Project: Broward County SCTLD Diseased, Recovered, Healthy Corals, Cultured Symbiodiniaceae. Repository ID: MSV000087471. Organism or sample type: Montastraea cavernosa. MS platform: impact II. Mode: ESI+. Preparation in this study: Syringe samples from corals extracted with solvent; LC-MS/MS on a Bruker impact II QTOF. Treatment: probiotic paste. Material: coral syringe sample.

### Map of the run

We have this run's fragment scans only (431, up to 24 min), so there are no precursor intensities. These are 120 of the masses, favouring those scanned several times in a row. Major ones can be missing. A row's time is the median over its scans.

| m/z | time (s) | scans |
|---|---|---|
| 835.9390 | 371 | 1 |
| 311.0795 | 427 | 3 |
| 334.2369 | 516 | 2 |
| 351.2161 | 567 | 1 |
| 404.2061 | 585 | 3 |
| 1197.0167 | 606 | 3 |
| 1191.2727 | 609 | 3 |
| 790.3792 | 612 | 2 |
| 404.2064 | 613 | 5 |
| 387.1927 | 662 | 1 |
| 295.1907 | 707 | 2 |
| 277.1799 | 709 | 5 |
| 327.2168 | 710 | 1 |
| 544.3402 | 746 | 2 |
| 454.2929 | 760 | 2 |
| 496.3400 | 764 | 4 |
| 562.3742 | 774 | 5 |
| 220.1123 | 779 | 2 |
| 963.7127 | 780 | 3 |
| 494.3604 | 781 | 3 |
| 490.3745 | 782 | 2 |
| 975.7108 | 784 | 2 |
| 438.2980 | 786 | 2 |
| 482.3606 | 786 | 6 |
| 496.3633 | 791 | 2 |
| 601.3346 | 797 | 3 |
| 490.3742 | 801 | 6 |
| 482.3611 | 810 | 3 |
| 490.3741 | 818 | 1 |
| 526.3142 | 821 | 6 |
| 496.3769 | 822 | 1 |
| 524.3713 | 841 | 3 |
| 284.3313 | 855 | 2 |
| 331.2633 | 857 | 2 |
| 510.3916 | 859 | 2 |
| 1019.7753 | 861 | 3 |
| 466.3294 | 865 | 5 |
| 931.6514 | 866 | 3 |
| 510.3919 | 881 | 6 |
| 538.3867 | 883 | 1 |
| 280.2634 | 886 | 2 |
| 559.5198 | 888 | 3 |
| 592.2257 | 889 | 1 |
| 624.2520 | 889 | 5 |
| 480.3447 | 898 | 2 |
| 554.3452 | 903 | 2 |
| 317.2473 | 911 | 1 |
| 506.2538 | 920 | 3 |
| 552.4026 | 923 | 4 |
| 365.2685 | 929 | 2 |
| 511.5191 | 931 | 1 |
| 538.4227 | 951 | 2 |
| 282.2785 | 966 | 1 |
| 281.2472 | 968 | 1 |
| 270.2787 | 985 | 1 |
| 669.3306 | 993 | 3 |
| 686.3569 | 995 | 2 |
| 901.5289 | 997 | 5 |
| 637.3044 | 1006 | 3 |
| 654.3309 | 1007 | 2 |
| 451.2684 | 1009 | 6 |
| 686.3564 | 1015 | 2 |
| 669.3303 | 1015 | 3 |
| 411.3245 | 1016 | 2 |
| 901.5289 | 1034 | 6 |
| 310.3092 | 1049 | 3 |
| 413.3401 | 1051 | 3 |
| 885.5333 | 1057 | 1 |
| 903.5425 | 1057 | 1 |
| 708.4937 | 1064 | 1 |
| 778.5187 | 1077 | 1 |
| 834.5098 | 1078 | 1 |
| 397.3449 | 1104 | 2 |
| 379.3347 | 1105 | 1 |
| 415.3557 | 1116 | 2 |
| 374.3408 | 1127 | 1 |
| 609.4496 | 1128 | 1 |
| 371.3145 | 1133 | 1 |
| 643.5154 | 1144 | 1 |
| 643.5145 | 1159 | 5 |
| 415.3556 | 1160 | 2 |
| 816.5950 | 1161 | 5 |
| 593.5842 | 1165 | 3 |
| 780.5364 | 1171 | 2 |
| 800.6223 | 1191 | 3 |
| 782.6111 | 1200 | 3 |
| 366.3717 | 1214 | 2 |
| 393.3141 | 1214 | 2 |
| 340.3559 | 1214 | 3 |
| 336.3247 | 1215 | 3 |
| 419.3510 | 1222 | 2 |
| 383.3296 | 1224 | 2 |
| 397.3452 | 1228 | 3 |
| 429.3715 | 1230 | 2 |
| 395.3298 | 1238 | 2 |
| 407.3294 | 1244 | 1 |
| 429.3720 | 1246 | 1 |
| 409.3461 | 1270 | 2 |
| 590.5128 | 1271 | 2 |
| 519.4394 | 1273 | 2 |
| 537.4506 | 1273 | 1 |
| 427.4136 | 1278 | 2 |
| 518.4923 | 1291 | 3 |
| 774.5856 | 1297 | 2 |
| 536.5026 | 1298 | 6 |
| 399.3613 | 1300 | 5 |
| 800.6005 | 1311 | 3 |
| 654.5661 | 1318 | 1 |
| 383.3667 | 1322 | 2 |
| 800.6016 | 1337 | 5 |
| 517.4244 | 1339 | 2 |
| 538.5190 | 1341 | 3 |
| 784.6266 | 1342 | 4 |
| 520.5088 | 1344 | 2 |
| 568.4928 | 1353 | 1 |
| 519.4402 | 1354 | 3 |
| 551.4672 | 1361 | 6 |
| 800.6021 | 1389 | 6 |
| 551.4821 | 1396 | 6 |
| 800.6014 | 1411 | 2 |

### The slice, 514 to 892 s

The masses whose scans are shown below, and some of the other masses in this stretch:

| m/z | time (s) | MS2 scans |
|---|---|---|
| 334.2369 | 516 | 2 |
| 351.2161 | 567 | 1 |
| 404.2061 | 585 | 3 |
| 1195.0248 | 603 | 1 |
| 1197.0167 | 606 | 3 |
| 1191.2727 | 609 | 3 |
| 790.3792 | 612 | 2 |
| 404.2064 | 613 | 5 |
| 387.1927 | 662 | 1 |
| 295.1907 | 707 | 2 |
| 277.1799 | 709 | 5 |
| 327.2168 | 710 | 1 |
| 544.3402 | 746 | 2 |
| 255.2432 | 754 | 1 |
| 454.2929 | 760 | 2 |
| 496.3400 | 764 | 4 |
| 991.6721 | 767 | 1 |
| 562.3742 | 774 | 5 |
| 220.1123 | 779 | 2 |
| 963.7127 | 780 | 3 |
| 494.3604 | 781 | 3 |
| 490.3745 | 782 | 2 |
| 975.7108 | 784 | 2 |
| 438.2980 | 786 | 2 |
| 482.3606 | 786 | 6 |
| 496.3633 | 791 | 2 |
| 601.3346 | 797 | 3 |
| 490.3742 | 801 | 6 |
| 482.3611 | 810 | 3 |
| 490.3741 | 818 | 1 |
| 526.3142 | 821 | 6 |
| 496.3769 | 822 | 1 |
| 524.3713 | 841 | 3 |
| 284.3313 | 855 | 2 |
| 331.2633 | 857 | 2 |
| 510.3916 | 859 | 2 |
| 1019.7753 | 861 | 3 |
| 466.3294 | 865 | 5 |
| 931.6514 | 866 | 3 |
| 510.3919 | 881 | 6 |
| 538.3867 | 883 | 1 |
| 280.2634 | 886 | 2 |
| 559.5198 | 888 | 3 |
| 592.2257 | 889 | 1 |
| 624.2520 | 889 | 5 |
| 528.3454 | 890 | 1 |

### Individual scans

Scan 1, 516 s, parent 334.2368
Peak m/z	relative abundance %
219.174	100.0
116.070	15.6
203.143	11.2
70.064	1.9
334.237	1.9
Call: Likely formula C20H31NO3 ([M+H]+, ion C20H32NO3+). Class: Carboxylic acids and derivatives.
Peaks:
- 116.070 = C5H10NO2+
- 203.143 = C14H19O+
- 219.174 = C15H23O+
- 334.237 = C20H32NO3+ (precursor)
Chance of each structure for C20H31NO3 [M+H]+:
- CC(C)(C)c1cc(CN2CCCC2C(=O)O)cc(C(C)(C)C)c1O (in silico), p=22%
- something else, p=78%

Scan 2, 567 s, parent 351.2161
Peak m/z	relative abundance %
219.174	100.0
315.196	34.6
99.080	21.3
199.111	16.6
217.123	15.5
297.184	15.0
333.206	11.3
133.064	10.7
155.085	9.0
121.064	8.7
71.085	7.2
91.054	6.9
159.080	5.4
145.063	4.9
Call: Likely formula C20H30O5 ([M+H]+, ion C20H31O5+).
Peaks:
- 71.085 = C5H11+
- 91.054 = C7H7+
- 99.080 = C6H11O+
- 121.064 = C8H9O+
- 133.064 = C9H9O+
- 145.063 = C10H9O+
- 155.085 = C12H11+
- 159.080 = C11H11O+
- 217.123 = C14H17O2+
- 219.174 = C15H23O+
- 297.184 = C20H25O2+ loss of 3 H2O
- 315.196 = C20H27O3+ loss of 2 H2O
- 333.206 = C20H29O4+ loss of H2O

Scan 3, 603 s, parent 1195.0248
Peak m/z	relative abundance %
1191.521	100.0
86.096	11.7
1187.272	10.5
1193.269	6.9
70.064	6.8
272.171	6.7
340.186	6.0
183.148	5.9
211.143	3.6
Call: Small ions: 86.096 C5H12N+, 70.064 C4H8N+.

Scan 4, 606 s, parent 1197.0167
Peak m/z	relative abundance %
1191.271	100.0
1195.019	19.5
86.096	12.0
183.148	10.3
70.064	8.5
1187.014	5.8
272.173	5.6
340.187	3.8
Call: Small ions: 86.096 C5H12N+, 70.064 C4H8N+.

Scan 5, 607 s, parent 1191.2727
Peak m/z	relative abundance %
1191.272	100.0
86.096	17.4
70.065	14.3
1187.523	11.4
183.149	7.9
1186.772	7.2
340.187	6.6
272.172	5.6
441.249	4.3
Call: Small ions: 86.096 C5H12N+, 70.065 C4H8N+. Possible markers: 86.096 (leucine or isoleucine immonium), 70.065 (proline immonium).

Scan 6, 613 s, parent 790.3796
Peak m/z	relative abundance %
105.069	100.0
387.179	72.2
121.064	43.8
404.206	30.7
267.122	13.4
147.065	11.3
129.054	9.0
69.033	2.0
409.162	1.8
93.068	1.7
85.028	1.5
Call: Likely formula C22H26O6 ([2M+NH4]+, ion C44H56NO12+). Another ion of the same compound would help confirm this.
Peaks:
- 105.069 = C8H9+
- 121.064 = C8H9O+
- 129.054 = C6H9O3+
- 147.065 = C6H11O4+
- 267.122 = C14H19O5+
- 387.179 = C22H27O6+
- 404.206 = C22H30NO6+

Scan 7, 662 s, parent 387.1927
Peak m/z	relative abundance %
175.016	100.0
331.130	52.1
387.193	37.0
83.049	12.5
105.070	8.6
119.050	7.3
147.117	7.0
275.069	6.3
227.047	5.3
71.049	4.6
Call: Neutral losses: C4H8 to 331.130. Small ions: 147.117 C11H15+, 105.070 C8H9+. Tentative formulas, best first: C19H32O6P+ 0.40.

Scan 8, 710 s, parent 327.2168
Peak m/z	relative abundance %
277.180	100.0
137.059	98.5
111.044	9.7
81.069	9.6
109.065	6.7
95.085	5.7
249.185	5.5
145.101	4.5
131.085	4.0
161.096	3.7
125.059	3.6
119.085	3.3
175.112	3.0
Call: Best ion formula, uncertain: C18H31O5+.
Peaks:
- 81.069 = C6H9+
- 95.085 = C7H11+
- 109.065 = C7H9O+
- 111.044 = C6H7O2+
- 137.059 = C8H9O2+
- 145.101 = C11H13+
- 249.185 = C16H25O2+ loss of C2H6O3
- 277.180 = C17H25O3+
Chance of each structure for C18H30O5 [M+H]+:
- 11-(2-methoxy-3,4-dimethyl-5-oxofuran-2-yl)undecanoic acid, COC1(CCCCCCCCCCC(=O)O)OC(=O)C(C)=C1C, p=23%
- COC(=O)CCCCCCCCCCC1(O)OC(=O)C(C)=C1C, p=6%
- something else, p=71%

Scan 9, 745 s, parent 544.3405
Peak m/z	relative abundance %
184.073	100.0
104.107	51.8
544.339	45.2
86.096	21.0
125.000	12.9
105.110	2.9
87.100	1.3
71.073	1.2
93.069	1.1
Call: lysophosphatidylcholine; LPC 20:4; C28H50NO7P; [M+H]+.
Peaks:
- 86.096 = C5H12N+
- 104.107 = C5H14NO+
- 125.000 = C2H6O4P+
- 184.073 = C5H15NO4P+
- 544.339 = C28H51NO7P+ (precursor)

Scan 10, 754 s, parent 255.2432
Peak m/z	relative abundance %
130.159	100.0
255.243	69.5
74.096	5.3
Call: Likely formula C15H30N2O ([M+H]+, ion C15H31N2O+). Class: Organic carbonic acids and derivatives.
Peaks:
- 74.096 = C4H12N+
- 130.159 = C8H20N+
- 255.243 = C15H31N2O+ (precursor)
Chance of each structure for C15H30N2O [M+H]+:
- 3-cyclohexyl-1,1-bis(2-methylpropyl)urea, CC(C)CN(CC(C)C)C(=O)NC1CCCCC1, p=34%
- 1,1-dibutyl-3-cyclohexylurea, CCCCN(CCCC)C(=O)NC1CCCCC1, p=14%
- something else, p=52%

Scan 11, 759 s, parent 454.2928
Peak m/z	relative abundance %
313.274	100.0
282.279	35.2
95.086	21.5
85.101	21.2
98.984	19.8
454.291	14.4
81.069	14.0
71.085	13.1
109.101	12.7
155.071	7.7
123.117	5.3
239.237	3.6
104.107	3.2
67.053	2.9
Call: Fragments are those of a lysophosphatidylethanolamine. Mass fits LPE 16:0, C21H44NO7P, as [M+H]+.
Peaks:
- 71.085 = C5H11+
- 81.069 = C6H9+
- 85.101 = C6H13+
- 95.086 = C7H11+
- 98.984 = H4O4P+
- 109.101 = C8H13+
- 123.117 = C9H15+
- 282.279 = C18H36NO+
- 313.274 = C19H37O3+
- 454.291 = C21H45NO7P+ (precursor)

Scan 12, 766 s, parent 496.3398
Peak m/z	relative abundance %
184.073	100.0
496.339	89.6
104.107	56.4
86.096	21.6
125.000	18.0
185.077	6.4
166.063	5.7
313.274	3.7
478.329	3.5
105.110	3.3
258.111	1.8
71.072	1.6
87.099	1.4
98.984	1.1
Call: Fragments are those of a lysophosphatidylcholine. Mass fits LPC 16:0, C24H50NO7P, as [M+H]+. The spectrum gives chain length, not branching or attachment site.
Peaks:
- 86.096 = C5H12N+
- 104.107 = C5H14NO+
- 125.000 = C2H6O4P+
- 166.063 = C5H13NO3P+
- 184.073 = C5H15NO4P+
- 496.339 = C24H51NO7P+ (precursor)

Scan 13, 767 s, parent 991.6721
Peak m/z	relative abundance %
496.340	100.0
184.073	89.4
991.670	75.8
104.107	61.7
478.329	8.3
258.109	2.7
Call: Elutes with scan 12, and together they fit one molecule, C24H50NO7P, as [M+H]+ there and [2M+H]+ here. That would make the ion C48H101N2O14P2+.
Peaks:
- 104.107 = C5H14NO+
- 184.073 = C5H15NO4P+
- 991.670 = C48H101N2O14P2+ (precursor)

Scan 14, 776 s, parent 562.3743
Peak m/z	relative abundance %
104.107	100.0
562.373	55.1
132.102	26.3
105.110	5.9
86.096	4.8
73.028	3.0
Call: [M+H]+ of C32H51NO7; a weak lead is LDGCC 22:6, CCC=CCC=CCC=CCC=CCC=CCC=CCCC(=O)OCC(O)COC(OCC[N+](C)(C)C)C(=O)[O-] or something close to it.
Peaks:
- 86.096 = C5H12N+
- 104.107 = C5H14NO+
- 132.102 = C6H14NO2+
- 562.373 = C32H52NO7+ (precursor)

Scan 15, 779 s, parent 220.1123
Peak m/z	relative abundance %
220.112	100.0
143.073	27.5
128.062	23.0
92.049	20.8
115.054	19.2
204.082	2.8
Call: [M+H]+ of C16H13N, probably N-phenyl-2H-naphthalen-1-imine, C1=Cc2ccccc2C(=Nc2ccccc2)C1. Class: Naphthalenes.
Peaks:
- 92.049 = C6H6N+
- 115.054 = C9H7+
- 128.062 = C10H8+•
- 143.073 = C10H9N+•
- 220.112 = C16H14N+ (precursor)
Chance of each structure for C16H13N [M+H]+:
- N-phenyl-2H-naphthalen-1-imine, C1=Cc2ccccc2C(=Nc2ccccc2)C1, p=72%
- N-phenyl-1H-naphthalen-2-imine, C1=Cc2ccccc2CC1=Nc1ccccc1, p=6%
- something else, p=22%

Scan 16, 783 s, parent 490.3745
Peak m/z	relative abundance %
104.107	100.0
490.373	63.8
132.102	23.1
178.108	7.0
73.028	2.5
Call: Composition C26H52NO7+; not identified further.
Peaks:
- 104.107 = C5H14NO+
- 132.102 = C6H14NO2+
- 178.108 = C7H16NO4+
- 490.373 = C26H52NO7+ (precursor)
Chance of each structure for C26H51NO7 [M+H]+:
- LDGCC 16:0, CCCCCCCCCCCCCCCC(=O)OCC(O)COC(OCC[N+](C)(C)C)C(=O)[O-], p=26%
- something else, p=74%

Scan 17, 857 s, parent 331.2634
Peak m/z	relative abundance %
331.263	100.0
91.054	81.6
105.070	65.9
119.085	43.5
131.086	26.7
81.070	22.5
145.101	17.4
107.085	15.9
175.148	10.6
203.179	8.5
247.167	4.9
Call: Composition C22H35O2+; not identified further. Class: Fatty Acyls.
Peaks:
- 81.070 = C6H9+
- 91.054 = C7H7+
- 105.070 = C8H9+
- 107.085 = C8H11+
- 119.085 = C9H11+
- 131.086 = C10H11+
- 145.101 = C11H13+
- 175.148 = C13H19+
- 203.179 = C15H23+
- 247.167 = C16H23O2+ loss of C6H12
- 331.263 = C22H35O2+ (precursor)

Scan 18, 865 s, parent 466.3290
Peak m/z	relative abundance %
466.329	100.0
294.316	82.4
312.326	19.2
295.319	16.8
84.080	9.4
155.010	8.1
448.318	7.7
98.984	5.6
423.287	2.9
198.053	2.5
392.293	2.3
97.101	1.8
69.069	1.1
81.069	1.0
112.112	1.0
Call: Composition C23H49NO6P+; not identified further.
Peaks:
- 84.080 = C5H10N+
- 98.984 = H4O4P+
- 155.010 = C3H8O5P+
- 294.316 = C20H40N+
- 312.326 = C20H42NO+
- 448.318 = C23H47NO5P+ loss of H2O
- 466.329 = C23H49NO6P+ (precursor)

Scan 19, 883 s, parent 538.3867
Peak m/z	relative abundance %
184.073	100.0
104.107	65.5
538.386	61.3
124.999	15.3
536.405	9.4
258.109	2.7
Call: [M+H]+ of LPC 19:0, C27H56NO7P (rule-based lipid annotation).
Peaks:
- 104.107 = C5H14NO+
- 124.999 = C2H6O4P+
- 184.073 = C5H15NO4P+
- 538.386 = C27H57NO7P+ (precursor)

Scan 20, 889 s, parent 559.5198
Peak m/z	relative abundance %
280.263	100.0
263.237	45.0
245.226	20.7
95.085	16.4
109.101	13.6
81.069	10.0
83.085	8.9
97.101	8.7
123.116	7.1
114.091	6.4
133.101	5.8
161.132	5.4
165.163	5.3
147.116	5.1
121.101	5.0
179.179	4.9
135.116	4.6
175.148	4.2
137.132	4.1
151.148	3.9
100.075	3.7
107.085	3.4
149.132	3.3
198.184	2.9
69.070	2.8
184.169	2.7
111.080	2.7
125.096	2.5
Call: Composition C36H67N2O2+; not identified further. Class: Fatty Acyls.
Peaks:
- 81.069 = C6H9+
- 83.085 = C6H11+
- 95.085 = C7H11+
- 97.101 = C7H13+
- 109.101 = C8H13+
- 114.091 = C6H12NO+
- 121.101 = C9H13+
- 123.116 = C9H15+
- 133.101 = C10H13+
- 135.116 = C10H15+
- 137.132 = C10H17+
- 147.116 = C11H15+
- 161.132 = C12H17+
- 165.163 = C12H21+
- 175.148 = C13H19+
- 179.179 = C13H23+
- 245.226 = C18H29+
- 263.237 = C18H31O+
- 280.263 = C18H34NO+

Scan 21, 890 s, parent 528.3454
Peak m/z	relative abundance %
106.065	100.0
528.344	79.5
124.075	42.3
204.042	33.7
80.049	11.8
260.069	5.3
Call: Best ion formula, uncertain: C28H51NO6P+.
Peaks:
- 80.049 = C5H6N+
- 106.065 = C7H8N+
- 124.075 = C7H10NO+
- 204.042 = C7H11NO4P+
- 528.344 = C28H51NO6P+ (precursor)
Chance of each structure for C28H50NO6P [M+H]+:
- CCCCCCCCCCCCCCCCCC1OCC(COP(=O)([O-])OCC[n+]2ccccc2)O1, p=33%
- something else, p=67%

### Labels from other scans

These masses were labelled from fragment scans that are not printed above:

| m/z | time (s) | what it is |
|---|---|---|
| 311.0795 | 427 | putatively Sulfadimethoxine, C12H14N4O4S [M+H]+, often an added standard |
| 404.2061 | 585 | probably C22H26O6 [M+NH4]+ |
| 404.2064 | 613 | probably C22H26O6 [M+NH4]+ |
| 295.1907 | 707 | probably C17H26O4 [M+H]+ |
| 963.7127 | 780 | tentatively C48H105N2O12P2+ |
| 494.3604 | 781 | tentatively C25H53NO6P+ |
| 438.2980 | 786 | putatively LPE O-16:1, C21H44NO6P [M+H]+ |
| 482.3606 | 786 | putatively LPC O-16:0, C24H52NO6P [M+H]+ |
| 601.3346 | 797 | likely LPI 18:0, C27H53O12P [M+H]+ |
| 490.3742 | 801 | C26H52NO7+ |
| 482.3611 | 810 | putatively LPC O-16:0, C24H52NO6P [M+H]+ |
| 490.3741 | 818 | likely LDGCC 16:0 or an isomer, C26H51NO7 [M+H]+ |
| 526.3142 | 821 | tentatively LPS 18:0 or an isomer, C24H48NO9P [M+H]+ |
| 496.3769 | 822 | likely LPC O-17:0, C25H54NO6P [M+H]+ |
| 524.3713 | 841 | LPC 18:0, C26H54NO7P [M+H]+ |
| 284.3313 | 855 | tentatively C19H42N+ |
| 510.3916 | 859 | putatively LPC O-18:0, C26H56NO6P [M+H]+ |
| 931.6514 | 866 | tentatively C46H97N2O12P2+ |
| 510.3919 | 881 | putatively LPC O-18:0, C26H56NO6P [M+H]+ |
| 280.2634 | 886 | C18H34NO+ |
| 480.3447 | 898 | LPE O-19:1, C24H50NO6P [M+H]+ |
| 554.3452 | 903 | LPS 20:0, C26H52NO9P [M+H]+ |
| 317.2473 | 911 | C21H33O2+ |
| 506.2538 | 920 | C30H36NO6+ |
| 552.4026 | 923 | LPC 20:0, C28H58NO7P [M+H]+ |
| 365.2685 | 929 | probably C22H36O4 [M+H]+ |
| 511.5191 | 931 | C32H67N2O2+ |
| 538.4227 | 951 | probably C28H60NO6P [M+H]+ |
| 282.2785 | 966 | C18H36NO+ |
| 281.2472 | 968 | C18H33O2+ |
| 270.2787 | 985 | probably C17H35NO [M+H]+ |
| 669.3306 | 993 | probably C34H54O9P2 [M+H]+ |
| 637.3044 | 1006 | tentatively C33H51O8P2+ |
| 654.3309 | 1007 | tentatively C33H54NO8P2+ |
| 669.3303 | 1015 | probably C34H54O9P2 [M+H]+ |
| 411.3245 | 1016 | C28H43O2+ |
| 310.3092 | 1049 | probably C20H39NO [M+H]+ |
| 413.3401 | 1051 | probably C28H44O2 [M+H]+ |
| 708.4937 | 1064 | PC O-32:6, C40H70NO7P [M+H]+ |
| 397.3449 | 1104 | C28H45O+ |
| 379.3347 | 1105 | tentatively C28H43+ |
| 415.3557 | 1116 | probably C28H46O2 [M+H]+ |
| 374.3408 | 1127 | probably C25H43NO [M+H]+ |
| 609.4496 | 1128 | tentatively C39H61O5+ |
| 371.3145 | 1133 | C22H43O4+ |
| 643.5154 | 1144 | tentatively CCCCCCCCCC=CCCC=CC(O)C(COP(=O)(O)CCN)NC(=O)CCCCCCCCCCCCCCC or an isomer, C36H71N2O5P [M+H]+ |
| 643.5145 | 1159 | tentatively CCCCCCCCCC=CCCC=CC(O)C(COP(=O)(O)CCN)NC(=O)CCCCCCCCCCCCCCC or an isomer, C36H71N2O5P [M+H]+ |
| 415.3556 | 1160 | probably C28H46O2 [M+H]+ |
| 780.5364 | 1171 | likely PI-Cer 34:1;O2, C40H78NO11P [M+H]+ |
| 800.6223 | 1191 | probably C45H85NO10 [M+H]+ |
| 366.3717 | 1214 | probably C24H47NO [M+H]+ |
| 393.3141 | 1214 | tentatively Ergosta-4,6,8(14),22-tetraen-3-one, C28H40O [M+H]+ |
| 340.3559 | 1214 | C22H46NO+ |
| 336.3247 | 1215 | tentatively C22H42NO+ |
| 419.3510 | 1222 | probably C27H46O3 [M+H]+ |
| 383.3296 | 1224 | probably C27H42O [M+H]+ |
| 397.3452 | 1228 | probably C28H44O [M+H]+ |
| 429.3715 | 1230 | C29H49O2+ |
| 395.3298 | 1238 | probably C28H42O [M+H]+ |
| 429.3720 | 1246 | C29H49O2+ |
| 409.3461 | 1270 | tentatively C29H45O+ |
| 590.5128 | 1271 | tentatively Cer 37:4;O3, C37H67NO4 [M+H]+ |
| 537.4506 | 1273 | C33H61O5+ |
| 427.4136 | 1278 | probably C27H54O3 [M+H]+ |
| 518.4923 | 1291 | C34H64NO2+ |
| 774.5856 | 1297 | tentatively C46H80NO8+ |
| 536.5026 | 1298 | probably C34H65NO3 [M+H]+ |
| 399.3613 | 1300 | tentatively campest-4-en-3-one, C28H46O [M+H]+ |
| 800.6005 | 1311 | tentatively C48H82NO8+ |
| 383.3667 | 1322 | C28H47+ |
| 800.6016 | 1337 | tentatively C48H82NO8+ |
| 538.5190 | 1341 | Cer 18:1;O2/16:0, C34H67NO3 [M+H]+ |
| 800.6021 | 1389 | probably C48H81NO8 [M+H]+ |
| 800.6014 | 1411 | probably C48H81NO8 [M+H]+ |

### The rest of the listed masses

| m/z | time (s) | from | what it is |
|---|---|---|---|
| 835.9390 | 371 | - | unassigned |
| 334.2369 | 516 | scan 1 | probably C20H31NO3 [M+H]+ |
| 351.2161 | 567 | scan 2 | probably C20H30O5 [M+H]+ |
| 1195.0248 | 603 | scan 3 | unassigned |
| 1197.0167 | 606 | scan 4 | unassigned |
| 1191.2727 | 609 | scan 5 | unassigned |
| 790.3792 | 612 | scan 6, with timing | probably [2M+NH4]+ of the molecule that gives 404.2064 (C22H26O6) |
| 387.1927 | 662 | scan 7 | unassigned |
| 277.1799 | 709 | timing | probably [M+H-H2O]+ of the molecule that gives 295.1907 (C17H26O4) |
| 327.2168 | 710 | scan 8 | tentatively C18H31O5+ |
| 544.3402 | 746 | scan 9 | LPC 20:4, C28H50NO7P [M+H]+ |
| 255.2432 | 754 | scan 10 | probably C15H30N2O [M+H]+ |
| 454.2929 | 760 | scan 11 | LPE 16:0, C21H44NO7P [M+H]+ |
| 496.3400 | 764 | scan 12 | LPC 16:0, C24H50NO7P [M+H]+ |
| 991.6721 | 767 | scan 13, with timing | probably [2M+H]+ of the molecule that gives 496.3400 (LPC 16:0) |
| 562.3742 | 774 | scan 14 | tentatively LDGCC 22:6 or an isomer, C32H51NO7 [M+H]+ |
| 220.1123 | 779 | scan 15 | likely N-phenyl-2H-naphthalen-1-imine, C16H13N [M+H]+ |
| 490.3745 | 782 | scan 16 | C26H52NO7+ |
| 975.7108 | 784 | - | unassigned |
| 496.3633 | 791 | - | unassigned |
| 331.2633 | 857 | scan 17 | C22H35O2+ |
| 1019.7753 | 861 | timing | probably [2M+H]+ of the molecule that gives 510.3916 (putatively LPC O-18:0) |
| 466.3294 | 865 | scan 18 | C23H49NO6P+ |
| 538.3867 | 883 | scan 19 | LPC 19:0, C27H56NO7P [M+H]+ |
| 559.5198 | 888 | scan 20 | C36H67N2O2+ |
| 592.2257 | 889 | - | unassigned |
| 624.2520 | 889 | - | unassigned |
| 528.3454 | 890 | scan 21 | tentatively C28H51NO6P+ |
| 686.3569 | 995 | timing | probably [M+NH4]+ of the molecule that gives 669.3306 (C34H54O9P2) |
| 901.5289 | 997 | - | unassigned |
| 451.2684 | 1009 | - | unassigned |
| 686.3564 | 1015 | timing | probably [M+NH4]+ of the molecule that gives 669.3303 (C34H54O9P2) |
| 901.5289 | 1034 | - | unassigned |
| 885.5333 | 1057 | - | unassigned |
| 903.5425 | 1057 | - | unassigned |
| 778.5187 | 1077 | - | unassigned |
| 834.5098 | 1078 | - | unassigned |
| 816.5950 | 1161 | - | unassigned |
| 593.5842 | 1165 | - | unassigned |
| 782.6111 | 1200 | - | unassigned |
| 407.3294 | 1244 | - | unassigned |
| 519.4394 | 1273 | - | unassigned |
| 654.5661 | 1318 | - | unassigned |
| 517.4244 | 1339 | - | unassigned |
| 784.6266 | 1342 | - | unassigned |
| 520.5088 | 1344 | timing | probably [M+H-H2O]+ of the molecule that gives 538.5190 (Cer 18:1;O2/16:0) |
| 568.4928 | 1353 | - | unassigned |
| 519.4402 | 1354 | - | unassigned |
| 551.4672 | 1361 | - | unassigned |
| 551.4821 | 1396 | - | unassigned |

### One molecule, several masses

- At 613 s, 2 masses probably come from one molecule, C22H26O6: 404.2064 [M+NH4]+ and 790.3792 [2M+NH4]+.
- At 707 s, 2 masses probably come from one molecule, C17H26O4: 295.1907 [M+H]+ and 277.1799 [M+H-H2O]+.
- At 764 s, 2 masses probably come from one molecule, LPC 16:0 (C24H50NO7P): 496.3400 [M+H]+ and 991.6721 [2M+H]+.
- At 859 s, 2 masses probably come from one molecule, putatively LPC O-18:0 (C26H56NO6P): 510.3916 [M+H]+ and 1019.7753 [2M+H]+.
- At 993 s, 2 masses probably come from one molecule, C34H54O9P2: 669.3306 [M+H]+ and 686.3569 [M+NH4]+.
- At 1015 s, 2 masses probably come from one molecule, C34H54O9P2: 669.3303 [M+H]+ and 686.3564 [M+NH4]+.
- At 1341 s, 2 masses probably come from one molecule, Cer 18:1;O2/16:0 (C34H67NO3): 538.5190 [M+H]+ and 520.5088 [M+H-H2O]+.